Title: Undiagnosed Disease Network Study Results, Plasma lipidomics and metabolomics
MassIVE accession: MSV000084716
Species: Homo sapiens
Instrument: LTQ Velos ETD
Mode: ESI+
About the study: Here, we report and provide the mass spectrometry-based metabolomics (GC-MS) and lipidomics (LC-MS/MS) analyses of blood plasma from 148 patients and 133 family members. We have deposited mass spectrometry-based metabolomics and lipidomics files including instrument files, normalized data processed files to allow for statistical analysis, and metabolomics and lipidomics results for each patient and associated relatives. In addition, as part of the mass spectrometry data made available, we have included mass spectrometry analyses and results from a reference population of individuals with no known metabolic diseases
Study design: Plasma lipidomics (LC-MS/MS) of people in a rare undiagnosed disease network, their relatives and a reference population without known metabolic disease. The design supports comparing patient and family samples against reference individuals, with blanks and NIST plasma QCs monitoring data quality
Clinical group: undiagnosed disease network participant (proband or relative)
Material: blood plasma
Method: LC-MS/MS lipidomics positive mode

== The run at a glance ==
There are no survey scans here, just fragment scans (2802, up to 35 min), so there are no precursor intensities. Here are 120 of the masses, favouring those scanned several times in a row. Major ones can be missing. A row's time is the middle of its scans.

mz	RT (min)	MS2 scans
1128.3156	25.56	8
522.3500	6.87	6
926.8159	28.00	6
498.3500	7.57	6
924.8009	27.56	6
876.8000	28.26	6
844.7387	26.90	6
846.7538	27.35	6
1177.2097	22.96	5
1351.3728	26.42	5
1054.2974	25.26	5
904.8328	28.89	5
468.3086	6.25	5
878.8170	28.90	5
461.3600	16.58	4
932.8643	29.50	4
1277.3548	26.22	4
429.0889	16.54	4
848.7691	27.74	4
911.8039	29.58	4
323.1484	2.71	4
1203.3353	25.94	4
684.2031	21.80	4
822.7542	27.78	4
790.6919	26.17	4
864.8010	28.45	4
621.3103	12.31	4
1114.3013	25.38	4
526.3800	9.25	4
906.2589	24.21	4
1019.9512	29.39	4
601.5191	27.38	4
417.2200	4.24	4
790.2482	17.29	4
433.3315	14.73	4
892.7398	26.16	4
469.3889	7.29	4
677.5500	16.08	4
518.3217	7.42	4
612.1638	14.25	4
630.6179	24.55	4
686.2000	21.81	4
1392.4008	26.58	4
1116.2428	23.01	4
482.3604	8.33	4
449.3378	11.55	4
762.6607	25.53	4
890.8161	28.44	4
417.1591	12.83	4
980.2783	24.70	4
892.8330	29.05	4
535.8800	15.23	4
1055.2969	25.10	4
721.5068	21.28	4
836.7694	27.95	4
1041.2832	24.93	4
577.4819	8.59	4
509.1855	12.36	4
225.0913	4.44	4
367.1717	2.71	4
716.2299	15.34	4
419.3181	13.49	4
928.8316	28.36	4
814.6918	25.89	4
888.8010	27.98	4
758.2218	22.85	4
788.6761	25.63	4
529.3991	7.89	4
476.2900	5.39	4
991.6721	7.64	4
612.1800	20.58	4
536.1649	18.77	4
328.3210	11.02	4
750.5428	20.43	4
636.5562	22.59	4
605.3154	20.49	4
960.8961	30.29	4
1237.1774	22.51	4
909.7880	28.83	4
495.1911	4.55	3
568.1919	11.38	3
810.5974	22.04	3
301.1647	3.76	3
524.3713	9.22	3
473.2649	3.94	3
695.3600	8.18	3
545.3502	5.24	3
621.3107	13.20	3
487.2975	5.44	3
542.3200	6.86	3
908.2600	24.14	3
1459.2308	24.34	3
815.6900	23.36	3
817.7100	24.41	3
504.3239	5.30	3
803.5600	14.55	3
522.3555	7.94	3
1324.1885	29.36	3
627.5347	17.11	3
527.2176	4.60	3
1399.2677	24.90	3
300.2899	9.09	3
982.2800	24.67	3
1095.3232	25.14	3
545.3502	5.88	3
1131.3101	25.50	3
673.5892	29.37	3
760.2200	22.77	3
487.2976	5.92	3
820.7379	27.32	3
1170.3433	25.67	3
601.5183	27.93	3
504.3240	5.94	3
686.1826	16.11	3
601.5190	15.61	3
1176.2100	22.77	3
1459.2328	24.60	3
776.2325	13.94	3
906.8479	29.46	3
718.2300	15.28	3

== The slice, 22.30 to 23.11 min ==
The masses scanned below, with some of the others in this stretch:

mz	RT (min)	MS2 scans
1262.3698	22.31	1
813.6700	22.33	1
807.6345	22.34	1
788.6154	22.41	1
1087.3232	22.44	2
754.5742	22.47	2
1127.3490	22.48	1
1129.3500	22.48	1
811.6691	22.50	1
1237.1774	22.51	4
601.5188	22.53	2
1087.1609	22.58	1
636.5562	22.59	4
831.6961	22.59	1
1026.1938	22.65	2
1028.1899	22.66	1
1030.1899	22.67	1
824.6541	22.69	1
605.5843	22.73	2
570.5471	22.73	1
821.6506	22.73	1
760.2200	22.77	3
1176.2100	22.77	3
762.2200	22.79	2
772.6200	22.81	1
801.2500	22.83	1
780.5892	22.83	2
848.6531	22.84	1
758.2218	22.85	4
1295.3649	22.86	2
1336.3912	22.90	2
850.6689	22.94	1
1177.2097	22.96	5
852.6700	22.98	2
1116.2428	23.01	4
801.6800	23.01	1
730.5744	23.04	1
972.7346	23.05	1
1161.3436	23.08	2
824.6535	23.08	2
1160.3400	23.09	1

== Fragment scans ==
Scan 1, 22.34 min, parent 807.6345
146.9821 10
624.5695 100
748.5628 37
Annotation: A weak lead: SM 40:2;O2, C45H89N2O6P, [M+Na]+.
Assigned peaks:
- 146.9821 = C2H5NaO4P+
- 748.5628 = C42H80NNaO6P+ (loss of C3H9N)

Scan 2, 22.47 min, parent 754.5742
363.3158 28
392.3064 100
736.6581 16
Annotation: The ion is C43H81NO7P+. A better scan would help confirm this.

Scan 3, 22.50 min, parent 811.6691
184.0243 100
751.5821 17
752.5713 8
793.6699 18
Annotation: Best ion formula, uncertain: C47H92N2O6P+. A better scan would help confirm this.

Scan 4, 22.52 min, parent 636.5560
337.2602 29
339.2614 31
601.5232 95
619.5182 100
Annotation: Best ion formula, uncertain: C39H74NO5+.

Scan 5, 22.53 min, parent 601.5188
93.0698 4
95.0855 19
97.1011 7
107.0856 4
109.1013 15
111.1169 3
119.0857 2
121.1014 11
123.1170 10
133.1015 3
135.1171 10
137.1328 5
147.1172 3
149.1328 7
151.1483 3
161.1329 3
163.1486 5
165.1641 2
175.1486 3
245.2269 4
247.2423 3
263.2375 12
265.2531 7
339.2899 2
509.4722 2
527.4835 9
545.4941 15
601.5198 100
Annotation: Best ion formula, uncertain: C39H69O4+.
Assigned peaks:
- 93.0698 = C7H9+
- 95.0855 = C7H11+
- 97.1011 = C7H13+
- 107.0856 = C8H11+
- 109.1013 = C8H13+
- 111.1169 = C8H15+
- 119.0857 = C9H11+
- 121.1014 = C9H13+
- 123.1170 = C9H15+
- 133.1015 = C10H13+
- 135.1171 = C10H15+
- 137.1328 = C10H17+
- 147.1172 = C11H15+
- 149.1328 = C11H17+
- 151.1483 = C11H19+
- 161.1329 = C12H17+
- 163.1486 = C12H19+
- 165.1641 = C12H21+
- 175.1486 = C13H19+
- 245.2269 = C18H29+
- 247.2423 = C18H31+
- 263.2375 = C18H31O+
- 265.2531 = C18H33O+
- 339.2899 = C21H39O3+
- 509.4722 = C36H61O+ (loss of C3H8O3)
- 527.4835 = C36H63O2+ (loss of C3H6O2)
- 545.4941 = C36H65O3+ (loss of C3H4O)
- 601.5198 = C39H69O4+ (precursor)

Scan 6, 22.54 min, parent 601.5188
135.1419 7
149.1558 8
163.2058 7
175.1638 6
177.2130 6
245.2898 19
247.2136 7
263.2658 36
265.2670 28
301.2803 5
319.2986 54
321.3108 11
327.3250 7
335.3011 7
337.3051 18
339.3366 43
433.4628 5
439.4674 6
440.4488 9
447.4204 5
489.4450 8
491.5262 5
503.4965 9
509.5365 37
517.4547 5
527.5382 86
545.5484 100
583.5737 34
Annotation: Best ion formula, uncertain: C39H69O4+. A better scan would help confirm this.

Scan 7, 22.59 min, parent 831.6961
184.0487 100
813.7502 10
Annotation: Likely formula C47H95N2O7P ([M+H]+, ion C47H96N2O7P+). A better scan would help confirm this.

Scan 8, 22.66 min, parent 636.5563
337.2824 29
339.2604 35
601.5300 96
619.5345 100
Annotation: Best ion formula, uncertain: C39H74NO5+. Some main peaks are unassigned, so the spectrum may be mixed.

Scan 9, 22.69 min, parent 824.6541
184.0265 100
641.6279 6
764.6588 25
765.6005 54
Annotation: Best ion formula, uncertain: C48H91NO7P+. A better scan would help confirm this. Some main peaks are unassigned, so the spectrum may be mixed.

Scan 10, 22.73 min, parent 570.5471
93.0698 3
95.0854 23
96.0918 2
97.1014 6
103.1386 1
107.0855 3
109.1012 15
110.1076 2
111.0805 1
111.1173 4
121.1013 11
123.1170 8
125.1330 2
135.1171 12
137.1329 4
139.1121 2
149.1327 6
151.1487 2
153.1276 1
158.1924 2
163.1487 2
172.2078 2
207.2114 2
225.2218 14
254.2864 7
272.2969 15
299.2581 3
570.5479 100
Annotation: Best ion formula, uncertain: C35H72NO4+. A better scan would help confirm this.
Assigned peaks:
- 93.0698 = C7H9+
- 95.0854 = C7H11+
- 97.1014 = C7H13+
- 107.0855 = C8H11+
- 109.1012 = C8H13+
- 111.0805 = C7H11O+
- 111.1173 = C8H15+
- 121.1013 = C9H13+
- 123.1170 = C9H15+
- 125.1330 = C9H17+
- 135.1171 = C10H15+
- 137.1329 = C10H17+
- 139.1121 = C9H15O+
- 149.1327 = C11H17+
- 151.1487 = C11H19+
- 153.1276 = C10H17O+
- 163.1487 = C12H19+
- 207.2114 = C15H27+
- 225.2218 = C15H29O+
- 299.2581 = C18H35O3+
- 570.5479 = C35H72NO4+ (precursor)

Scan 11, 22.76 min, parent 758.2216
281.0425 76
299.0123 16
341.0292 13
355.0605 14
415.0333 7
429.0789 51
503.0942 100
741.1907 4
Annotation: Likely siloxane background ion. A better scan would help confirm this.

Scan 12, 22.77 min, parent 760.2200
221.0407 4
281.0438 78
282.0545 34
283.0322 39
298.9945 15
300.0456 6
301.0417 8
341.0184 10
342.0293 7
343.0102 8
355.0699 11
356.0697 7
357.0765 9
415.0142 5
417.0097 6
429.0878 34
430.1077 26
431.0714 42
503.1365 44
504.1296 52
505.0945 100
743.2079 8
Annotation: Likely siloxane background ion. A better scan would help confirm this.

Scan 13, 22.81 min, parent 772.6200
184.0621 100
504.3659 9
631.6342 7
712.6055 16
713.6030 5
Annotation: Best ion formula, uncertain: C44H87NO7P+. A better scan would help confirm this.

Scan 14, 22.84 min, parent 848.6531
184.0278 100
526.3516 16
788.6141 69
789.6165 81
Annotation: The ion is C50H91NO7P+. Likely class: Glycerophospholipids. A better scan would help confirm this.
Assigned peaks:
- 184.0278 = C8H9O3P+•
- 789.6165 = C48H86O6P+ (loss of C2H5NO)

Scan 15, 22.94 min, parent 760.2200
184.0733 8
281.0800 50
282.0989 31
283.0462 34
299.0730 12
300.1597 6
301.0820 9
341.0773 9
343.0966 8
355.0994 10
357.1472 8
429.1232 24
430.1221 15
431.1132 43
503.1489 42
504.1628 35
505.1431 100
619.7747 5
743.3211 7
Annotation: Likely siloxane background ion. A better scan would help confirm this.

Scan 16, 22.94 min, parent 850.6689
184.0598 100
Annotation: A weak lead: PC 42:3, C50H94NO8P, [M+H-H2O]+. A better scan would help confirm this.
Assigned peaks:
- 184.0598 = C8H10NO4+

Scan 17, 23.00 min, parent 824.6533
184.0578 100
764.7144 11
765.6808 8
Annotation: Best ion formula, uncertain: C48H91NO7P+. A better scan would help confirm this.

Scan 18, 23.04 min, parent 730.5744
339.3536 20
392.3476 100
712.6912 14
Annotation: The ion is C41H81NO7P+. A better scan would help confirm this.

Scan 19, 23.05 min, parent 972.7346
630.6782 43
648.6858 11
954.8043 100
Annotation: The ion is C54H102NO13+. A better scan would help confirm this. Some main peaks are unassigned, so the spectrum may be mixed.

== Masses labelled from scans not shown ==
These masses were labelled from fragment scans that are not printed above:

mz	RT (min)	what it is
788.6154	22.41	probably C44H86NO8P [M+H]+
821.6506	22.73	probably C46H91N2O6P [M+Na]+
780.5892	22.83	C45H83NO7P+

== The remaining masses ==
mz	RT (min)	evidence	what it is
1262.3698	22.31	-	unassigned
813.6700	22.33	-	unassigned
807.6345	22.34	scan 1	tentatively SM 40:2;O2, C45H89N2O6P [M+Na]+
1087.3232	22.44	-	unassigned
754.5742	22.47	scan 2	probably C43H81NO7P+
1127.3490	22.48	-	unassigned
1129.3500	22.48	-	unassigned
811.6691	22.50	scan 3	tentatively C47H92N2O6P+
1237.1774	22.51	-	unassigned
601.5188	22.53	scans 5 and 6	tentatively C39H69O4+
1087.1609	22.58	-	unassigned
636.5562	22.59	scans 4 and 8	tentatively C39H74NO5+
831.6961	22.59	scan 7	probably C47H95N2O7P [M+H]+
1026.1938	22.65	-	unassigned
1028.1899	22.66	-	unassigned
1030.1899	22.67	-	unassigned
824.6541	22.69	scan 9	tentatively C48H91NO7P+ (the spectrum may be mixed)
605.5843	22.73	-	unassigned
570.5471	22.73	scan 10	tentatively C35H72NO4+
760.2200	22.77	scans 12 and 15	probably a siloxane background ion
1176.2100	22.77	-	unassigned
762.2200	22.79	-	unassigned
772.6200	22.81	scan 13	tentatively C44H87NO7P+
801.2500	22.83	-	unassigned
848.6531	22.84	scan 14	probably C50H91NO7P+
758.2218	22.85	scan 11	probably a siloxane background ion
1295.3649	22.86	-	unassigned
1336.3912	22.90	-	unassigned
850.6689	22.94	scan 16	tentatively PC 42:3, C50H94NO8P [M+H-H2O]+
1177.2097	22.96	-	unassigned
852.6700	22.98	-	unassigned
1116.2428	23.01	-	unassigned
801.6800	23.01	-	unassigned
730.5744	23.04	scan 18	probably C41H81NO7P+
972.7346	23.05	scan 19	probably C54H102NO13+ (the spectrum may be mixed)
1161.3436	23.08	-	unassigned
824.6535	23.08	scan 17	tentatively C48H91NO7P+
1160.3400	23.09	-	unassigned